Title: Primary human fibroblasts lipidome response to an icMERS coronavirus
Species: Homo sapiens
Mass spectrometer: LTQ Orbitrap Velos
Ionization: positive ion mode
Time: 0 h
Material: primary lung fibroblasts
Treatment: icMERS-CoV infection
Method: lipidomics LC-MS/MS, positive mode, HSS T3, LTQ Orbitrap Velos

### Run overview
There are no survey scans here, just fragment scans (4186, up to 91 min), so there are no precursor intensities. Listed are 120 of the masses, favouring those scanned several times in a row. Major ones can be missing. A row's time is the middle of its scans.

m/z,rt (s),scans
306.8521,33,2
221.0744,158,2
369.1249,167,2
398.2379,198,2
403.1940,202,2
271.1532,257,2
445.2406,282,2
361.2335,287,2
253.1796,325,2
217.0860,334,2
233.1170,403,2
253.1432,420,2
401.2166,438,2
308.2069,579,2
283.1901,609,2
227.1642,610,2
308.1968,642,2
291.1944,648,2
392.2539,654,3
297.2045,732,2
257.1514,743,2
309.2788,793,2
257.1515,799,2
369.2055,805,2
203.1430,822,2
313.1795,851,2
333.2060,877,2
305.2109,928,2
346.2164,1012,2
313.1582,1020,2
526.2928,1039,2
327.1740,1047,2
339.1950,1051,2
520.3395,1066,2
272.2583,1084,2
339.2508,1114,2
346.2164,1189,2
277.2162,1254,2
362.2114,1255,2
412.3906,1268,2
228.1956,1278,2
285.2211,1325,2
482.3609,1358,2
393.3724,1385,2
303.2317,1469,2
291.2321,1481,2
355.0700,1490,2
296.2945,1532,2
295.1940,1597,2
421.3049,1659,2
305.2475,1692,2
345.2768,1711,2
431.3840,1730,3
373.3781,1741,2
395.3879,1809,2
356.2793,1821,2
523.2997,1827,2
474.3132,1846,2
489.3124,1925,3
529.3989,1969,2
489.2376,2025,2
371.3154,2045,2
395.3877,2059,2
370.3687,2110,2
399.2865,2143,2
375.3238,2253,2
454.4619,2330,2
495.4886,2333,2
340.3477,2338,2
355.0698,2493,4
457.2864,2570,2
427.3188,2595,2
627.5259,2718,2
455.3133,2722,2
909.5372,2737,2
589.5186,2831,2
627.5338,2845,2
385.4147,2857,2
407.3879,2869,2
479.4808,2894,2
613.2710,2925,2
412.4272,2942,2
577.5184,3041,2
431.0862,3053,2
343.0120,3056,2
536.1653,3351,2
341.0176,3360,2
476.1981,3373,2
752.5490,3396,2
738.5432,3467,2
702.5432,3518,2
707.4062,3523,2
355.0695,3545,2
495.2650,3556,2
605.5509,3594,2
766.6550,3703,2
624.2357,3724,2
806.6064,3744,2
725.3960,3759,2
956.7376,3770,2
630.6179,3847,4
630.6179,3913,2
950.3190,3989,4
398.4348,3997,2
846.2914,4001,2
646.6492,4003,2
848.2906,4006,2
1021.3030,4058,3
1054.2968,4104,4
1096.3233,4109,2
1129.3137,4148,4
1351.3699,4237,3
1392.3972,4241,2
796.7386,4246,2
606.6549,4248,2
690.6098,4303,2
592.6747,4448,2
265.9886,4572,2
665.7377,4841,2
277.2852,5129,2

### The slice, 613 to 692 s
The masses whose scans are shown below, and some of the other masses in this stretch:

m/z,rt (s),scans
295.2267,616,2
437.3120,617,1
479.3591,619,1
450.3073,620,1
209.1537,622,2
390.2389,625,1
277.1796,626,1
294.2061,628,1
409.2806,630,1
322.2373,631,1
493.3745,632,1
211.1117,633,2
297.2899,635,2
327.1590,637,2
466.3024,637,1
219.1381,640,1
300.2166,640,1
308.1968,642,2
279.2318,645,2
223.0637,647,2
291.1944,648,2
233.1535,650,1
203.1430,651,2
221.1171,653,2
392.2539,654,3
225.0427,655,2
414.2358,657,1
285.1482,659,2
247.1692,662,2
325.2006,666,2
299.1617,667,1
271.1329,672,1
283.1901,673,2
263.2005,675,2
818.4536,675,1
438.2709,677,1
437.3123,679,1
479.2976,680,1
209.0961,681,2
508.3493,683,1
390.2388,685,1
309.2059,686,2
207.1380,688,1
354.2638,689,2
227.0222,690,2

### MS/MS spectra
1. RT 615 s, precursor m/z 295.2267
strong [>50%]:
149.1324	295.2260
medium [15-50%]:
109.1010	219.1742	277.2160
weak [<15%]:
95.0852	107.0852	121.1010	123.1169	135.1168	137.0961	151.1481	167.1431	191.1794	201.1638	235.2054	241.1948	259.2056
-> Composition C18H31O3+; not identified further.
Peak assignments:
  295.2260 precursor
  277.2160 C18H29O2+ (loss of H2O)
  259.2056 C18H27O+ (loss of 2 H2O)
  241.1948 C18H25+ (loss of 3 H2O)
  235.2054 C16H27O+ (loss of C2H4O2)
  219.1742 C15H23O+ (loss of C3H8O2)
  201.1638 C15H21+
  191.1794 C14H23+ (loss of C4H8O3)
  167.1431 C11H19O+ (loss of C7H12O2)
  151.1481 C11H19+ (loss of C7H12O3)
  149.1324 C11H17+ (loss of C7H14O3)
  137.0961 C9H13O+ (loss of C9H18O2)
  135.1168 C10H15+ (loss of C8H16O3)
  123.1169 C9H15+ (loss of C9H16O3)
  121.1010 C9H13+ (loss of C9H18O3)
  109.1010 C8H13+ (loss of C10H18O3)
  107.0852 C8H11+ (loss of C10H20O3)
  95.0852 C7H11+

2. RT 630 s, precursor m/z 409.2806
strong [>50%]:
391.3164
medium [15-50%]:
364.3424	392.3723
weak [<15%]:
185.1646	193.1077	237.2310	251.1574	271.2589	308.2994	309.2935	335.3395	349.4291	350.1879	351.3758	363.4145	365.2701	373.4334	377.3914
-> Tentative composition C21H37N4O4+. This ion alone may not settle the call. Some main peaks are unassigned, so the spectrum may be mixed.

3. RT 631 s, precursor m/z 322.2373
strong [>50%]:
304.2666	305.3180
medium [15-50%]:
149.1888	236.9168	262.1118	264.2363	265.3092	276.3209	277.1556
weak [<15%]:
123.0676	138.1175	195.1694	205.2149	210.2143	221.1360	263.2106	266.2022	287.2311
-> Tentative composition C19H32NO3+. Some main peaks are unassigned, so the spectrum may be mixed.

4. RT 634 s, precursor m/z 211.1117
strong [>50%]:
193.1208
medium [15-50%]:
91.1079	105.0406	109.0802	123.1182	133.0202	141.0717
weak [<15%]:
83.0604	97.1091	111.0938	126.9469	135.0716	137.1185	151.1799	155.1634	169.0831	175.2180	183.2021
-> Composition C15H15O+; not identified further. This scan alone may not settle the call. Some main peaks are unassigned, so the spectrum may be mixed.

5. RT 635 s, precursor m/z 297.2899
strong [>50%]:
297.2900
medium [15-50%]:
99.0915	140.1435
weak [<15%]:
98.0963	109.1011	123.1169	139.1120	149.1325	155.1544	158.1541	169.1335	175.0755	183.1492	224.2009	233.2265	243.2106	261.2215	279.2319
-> Ion C18H37N2O+, likely [M+H]+ of C18H36N2O; structure open.
Peak assignments:
  297.2900 precursor
  233.2265 C17H29+
  224.2009 C14H26NO+ (loss of C4H11N)
  183.1492 C10H19N2O+ (loss of C8H18)
  169.1335 C9H17N2O+ (loss of C9H20)
  155.1544 C9H19N2+ (loss of C9H18O)
  149.1325 C11H17+
  140.1435 C9H18N+ (loss of C9H19NO)
  123.1169 C9H15+ (loss of C9H22N2O)
  109.1011 C8H13+ (loss of C10H24N2O)
  99.0915 C5H11N2+ (loss of C13H26O)
  98.0963 C6H12N+ (loss of C12H25NO)
Possible structures for C18H36N2O [M+H]+ (probability):
  N-(2,2,6,6-tetramethylpiperidin-4-yl)nonanamide, CCCCCCCCC(=O)NC1CC(C)(C)NC(C)(C)C1 (0.16)
  CC1(C)CC(OC2CC(C)(C)NC(C)(C)C2)CC(C)(C)N1 (0.14)
  CC1(C)CCCC(C)(C)N1N1C(C)(C)CC(O)CC1(C)C (0.10)
  something else (0.60)

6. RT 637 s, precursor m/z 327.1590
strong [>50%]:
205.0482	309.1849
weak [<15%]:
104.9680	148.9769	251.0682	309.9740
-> Composition C20H23O4+; not identified further. This scan alone may not settle the call. Some main peaks are unassigned, so the spectrum may be mixed.

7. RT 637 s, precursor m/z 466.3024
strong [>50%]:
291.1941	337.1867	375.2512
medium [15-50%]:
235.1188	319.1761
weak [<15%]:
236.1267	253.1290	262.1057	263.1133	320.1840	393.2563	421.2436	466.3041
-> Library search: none. Formula: undetermined.

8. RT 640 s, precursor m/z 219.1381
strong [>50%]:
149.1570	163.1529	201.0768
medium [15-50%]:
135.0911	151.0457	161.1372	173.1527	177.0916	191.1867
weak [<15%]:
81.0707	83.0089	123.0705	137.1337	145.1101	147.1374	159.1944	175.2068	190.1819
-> Tentative composition C14H19O2+. This scan alone may not settle the call. Some main peaks are unassigned, so the spectrum may be mixed.

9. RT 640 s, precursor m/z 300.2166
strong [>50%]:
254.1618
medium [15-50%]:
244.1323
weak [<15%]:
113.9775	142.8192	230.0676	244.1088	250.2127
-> Composition C16H30NO4+; not identified further. This scan alone may not settle the call.

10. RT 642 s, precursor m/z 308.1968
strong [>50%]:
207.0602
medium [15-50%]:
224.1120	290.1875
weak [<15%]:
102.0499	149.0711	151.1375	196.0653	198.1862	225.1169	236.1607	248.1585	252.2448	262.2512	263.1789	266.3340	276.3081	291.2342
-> Composition C16H26N3O3+; not identified further. This scan alone may not settle the call. Some main peaks are unassigned, so the spectrum may be mixed.

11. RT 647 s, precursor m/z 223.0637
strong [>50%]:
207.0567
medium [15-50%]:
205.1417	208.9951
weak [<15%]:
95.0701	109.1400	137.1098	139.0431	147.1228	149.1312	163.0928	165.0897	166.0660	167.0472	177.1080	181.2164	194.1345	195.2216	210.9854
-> Reads as siloxane background ion. This scan alone may not settle the call.

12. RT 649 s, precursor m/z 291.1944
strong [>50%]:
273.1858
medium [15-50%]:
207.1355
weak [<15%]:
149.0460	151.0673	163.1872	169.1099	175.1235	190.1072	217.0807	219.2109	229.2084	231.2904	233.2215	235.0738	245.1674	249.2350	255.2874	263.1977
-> Tentative composition C18H27O3+. This scan alone may not settle the call.
Peak assignments:
  273.1858 C18H25O2+ (loss of H2O)
  219.2109 C16H27+ (loss of C2O3)

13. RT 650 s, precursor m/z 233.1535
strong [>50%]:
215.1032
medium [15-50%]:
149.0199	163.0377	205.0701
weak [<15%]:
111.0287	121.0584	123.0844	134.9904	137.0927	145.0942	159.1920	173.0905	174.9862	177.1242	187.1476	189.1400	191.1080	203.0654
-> Composition C15H21O2+; not identified further. This scan alone may not settle the call. Some main peaks are unassigned, so the spectrum may be mixed.

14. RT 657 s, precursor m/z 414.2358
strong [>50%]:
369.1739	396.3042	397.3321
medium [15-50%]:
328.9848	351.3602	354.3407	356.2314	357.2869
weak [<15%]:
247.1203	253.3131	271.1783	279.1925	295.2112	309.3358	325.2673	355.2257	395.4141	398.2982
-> Composition C21H33N3NaO4+; not identified further. This ion alone may not settle the call.

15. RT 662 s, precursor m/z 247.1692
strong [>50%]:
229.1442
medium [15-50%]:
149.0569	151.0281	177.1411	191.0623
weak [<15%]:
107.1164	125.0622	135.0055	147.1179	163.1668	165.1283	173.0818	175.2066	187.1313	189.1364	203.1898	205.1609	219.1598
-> Composition C16H23O2+; not identified further. This scan alone may not settle the call. Some main peaks are unassigned, so the spectrum may be mixed.

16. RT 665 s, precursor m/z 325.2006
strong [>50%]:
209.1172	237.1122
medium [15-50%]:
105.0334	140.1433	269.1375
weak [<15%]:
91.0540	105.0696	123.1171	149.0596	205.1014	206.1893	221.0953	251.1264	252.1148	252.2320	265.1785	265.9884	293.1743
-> Tentative composition C18H29O5+. This scan alone may not settle the call.
Peak assignments:
  293.1743 C17H25O4+ (loss of CH4O)
  269.1375 C14H21O5+ (loss of C4H8)
  237.1122 C13H17O4+ (loss of C5H12O)
  209.1172 C12H17O3+ (loss of C6H12O2)
  149.0596 C9H9O2+ (loss of C9H20O3)
  123.1171 C9H15+
  105.0696 C8H9+
  105.0334 C7H5O+
  91.0540 C7H7+

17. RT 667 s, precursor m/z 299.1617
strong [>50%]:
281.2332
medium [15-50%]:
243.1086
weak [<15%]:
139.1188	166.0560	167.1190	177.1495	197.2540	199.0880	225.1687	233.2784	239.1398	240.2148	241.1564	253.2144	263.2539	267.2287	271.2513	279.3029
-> Tentative composition C17H24NaO3+. This ion alone may not settle the call. Some main peaks are unassigned, so the spectrum may be mixed.

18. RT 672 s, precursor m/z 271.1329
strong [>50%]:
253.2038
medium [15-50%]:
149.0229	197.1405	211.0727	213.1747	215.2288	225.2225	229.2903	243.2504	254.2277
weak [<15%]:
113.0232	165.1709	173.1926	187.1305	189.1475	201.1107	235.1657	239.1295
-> Composition C17H19O3+; not identified further. This scan alone may not settle the call. Some main peaks are unassigned, so the spectrum may be mixed.

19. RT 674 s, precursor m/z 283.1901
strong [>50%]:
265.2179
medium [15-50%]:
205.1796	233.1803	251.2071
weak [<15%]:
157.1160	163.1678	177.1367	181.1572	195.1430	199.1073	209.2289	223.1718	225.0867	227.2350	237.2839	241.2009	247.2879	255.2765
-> Tentative composition C16H27O4+. This scan alone may not settle the call. Some main peaks are unassigned, so the spectrum may be mixed.

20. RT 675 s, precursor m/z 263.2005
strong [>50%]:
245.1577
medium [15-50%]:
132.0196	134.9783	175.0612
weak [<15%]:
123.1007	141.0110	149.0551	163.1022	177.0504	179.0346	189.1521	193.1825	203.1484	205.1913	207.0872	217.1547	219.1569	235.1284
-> Tentative composition C17H27O2+. This scan alone may not settle the call. Some main peaks are unassigned, so the spectrum may be mixed.

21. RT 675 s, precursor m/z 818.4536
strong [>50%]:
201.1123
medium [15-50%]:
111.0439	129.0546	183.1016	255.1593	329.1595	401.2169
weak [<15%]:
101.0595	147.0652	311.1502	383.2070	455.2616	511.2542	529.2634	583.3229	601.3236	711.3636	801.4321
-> Tentatively O=C1CCCCC(=O)OCCCCOC(=O)CCCCC(=O)OCCCCOC(=O)CCCCC(=O)OCCCCOC(=O)CCCCC(=O)OCCCCO1 (C40H64O16, [M+NH4]+).
Peak assignments:
  601.3236 C30H49O12+
  529.2634 C26H41O11+
  511.2542 C26H39O10+
  401.2169 C20H33O8+
  383.2070 C20H31O7+
  329.1595 C16H25O7+
  255.1593 C14H23O4+
  201.1123 C10H17O4+
  183.1016 C10H15O3+
  147.0652 C6H11O4+
  129.0546 C6H9O3+
  111.0439 C6H7O2+
  101.0595 C5H9O2+
Possible structures for C40H64O16 [M+NH4]+ (probability):
  O=C1CCCCC(=O)OCCCCOC(=O)CCCCC(=O)OCCCCOC(=O)CCCCC(=O)OCCCCOC(=O)CCCCC(=O)OCCCCO1 (0.61)
  something else (0.39)

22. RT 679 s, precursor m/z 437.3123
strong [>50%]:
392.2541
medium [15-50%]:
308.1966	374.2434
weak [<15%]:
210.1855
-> Tentative composition C23H41N4O4+.
Peak assignments:
  392.2541 C21H34N3O4+ (loss of C2H7N)
  374.2434 C21H32N3O3+
  308.1966 C16H26N3O3+ (loss of C7H15NO)

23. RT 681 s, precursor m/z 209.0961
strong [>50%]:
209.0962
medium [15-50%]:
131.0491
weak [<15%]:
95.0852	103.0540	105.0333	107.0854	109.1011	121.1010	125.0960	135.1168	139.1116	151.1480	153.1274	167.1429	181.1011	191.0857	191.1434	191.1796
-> Tentatively Chalcone, O=C(C=Cc1ccccc1)c1ccccc1 (C15H12O, [M+H]+). Likely class: Linear 1,3-diarylpropanoids.
Peak assignments:
  209.0962 precursor
  191.0857 C15H11+ (loss of H2O)
  181.1011 C14H13+ (loss of CO)
  131.0491 C9H7O+ (loss of C6H6)
  105.0333 C7H5O+ (loss of C8H8)
  103.0540 C8H7+ (loss of C7H6O)
Possible structures for C15H12O [M+H]+ (probability):
  Chalcone, O=C(C=Cc1ccccc1)c1ccccc1 (0.65)
  something else (0.35)

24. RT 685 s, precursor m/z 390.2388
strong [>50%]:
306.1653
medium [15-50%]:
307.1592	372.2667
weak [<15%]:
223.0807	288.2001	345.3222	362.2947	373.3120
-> Tentative composition C21H32N3O4+. This scan alone may not settle the call. Some main peaks are unassigned, so the spectrum may be mixed.

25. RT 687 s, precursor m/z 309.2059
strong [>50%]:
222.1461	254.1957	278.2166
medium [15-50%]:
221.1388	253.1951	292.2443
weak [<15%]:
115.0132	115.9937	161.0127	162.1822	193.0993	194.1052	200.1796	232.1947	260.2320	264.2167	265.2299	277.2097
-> Composition C18H29O4+; not identified further. This scan alone may not settle the call. Some main peaks are unassigned, so the spectrum may be mixed.

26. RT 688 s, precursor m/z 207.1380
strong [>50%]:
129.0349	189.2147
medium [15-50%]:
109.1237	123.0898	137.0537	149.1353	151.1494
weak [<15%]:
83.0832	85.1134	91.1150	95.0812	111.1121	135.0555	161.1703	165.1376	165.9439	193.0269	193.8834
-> Composition C13H19O2+; not identified further. This scan alone may not settle the call. Some main peaks are unassigned, so the spectrum may be mixed.

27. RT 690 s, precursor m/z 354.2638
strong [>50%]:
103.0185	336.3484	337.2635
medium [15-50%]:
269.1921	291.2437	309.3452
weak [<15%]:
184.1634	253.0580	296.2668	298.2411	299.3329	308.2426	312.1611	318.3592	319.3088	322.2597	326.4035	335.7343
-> Tentative composition C20H36NO4+. Some main peaks are unassigned, so the spectrum may be mixed.

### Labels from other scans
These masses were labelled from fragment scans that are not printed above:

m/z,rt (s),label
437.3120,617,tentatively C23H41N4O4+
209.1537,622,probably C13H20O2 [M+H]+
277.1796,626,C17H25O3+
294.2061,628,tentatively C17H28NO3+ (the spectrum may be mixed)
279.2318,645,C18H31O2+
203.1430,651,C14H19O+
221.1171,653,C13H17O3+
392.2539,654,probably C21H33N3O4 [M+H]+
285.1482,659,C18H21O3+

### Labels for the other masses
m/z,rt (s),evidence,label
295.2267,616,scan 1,C18H31O3+
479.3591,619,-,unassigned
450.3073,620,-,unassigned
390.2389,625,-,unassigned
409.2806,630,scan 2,tentatively C21H37N4O4+ (the spectrum may be mixed)
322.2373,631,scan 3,tentatively C19H32NO3+ (the spectrum may be mixed)
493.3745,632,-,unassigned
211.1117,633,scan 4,probably C15H15O+ (the spectrum may be mixed)
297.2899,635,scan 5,probably C18H36N2O [M+H]+
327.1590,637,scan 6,probably C20H23O4+ (the spectrum may be mixed)
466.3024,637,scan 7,unassigned
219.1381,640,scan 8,tentatively C14H19O2+ (the spectrum may be mixed)
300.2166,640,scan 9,probably C16H30NO4+
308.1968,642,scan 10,probably C16H26N3O3+ (the spectrum may be mixed)
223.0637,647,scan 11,probably a siloxane background ion
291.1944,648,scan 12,tentatively C18H27O3+
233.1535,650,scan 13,probably C15H21O2+ (the spectrum may be mixed)
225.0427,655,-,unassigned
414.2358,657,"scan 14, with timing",probably [M+Na]+ of the molecule that gives 392.2539 (C21H33N3O4)
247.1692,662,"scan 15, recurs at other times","probably C16H23O2+ (the spectrum may be mixed) (perhaps background, or a peak's tail)"
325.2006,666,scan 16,tentatively C18H29O5+
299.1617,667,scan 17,tentatively C17H24NaO3+ (the spectrum may be mixed)
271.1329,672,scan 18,probably C17H19O3+ (the spectrum may be mixed)
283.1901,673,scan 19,tentatively C16H27O4+ (the spectrum may be mixed)
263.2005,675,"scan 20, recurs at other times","tentatively C17H27O2+ (the spectrum may be mixed) (perhaps background, or a peak's tail)"
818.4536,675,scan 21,"tentatively O=C1CCCCC(=O)OCCCCOC(=O)CCCCC(=O)OCCCCOC(=O)CCCCC(=O)OCCCCOC(=O)CCCCC(=O)OCCCCO1, C40H64O16 [M+NH4]+, usually a lab contaminant"
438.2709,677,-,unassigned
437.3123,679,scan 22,tentatively C23H41N4O4+
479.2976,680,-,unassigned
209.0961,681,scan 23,"tentatively Chalcone, C15H12O [M+H]+"
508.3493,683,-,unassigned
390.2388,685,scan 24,tentatively C21H32N3O4+ (the spectrum may be mixed)
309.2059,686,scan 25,probably C18H29O4+ (the spectrum may be mixed)
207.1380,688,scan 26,probably C13H19O2+ (the spectrum may be mixed)
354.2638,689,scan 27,tentatively C20H36NO4+ (the spectrum may be mixed)
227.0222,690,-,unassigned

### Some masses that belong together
- At 654 s, 2 masses probably come from one molecule, C21H33N3O4: 392.2539 [M+H]+ and 414.2358 [M+Na]+.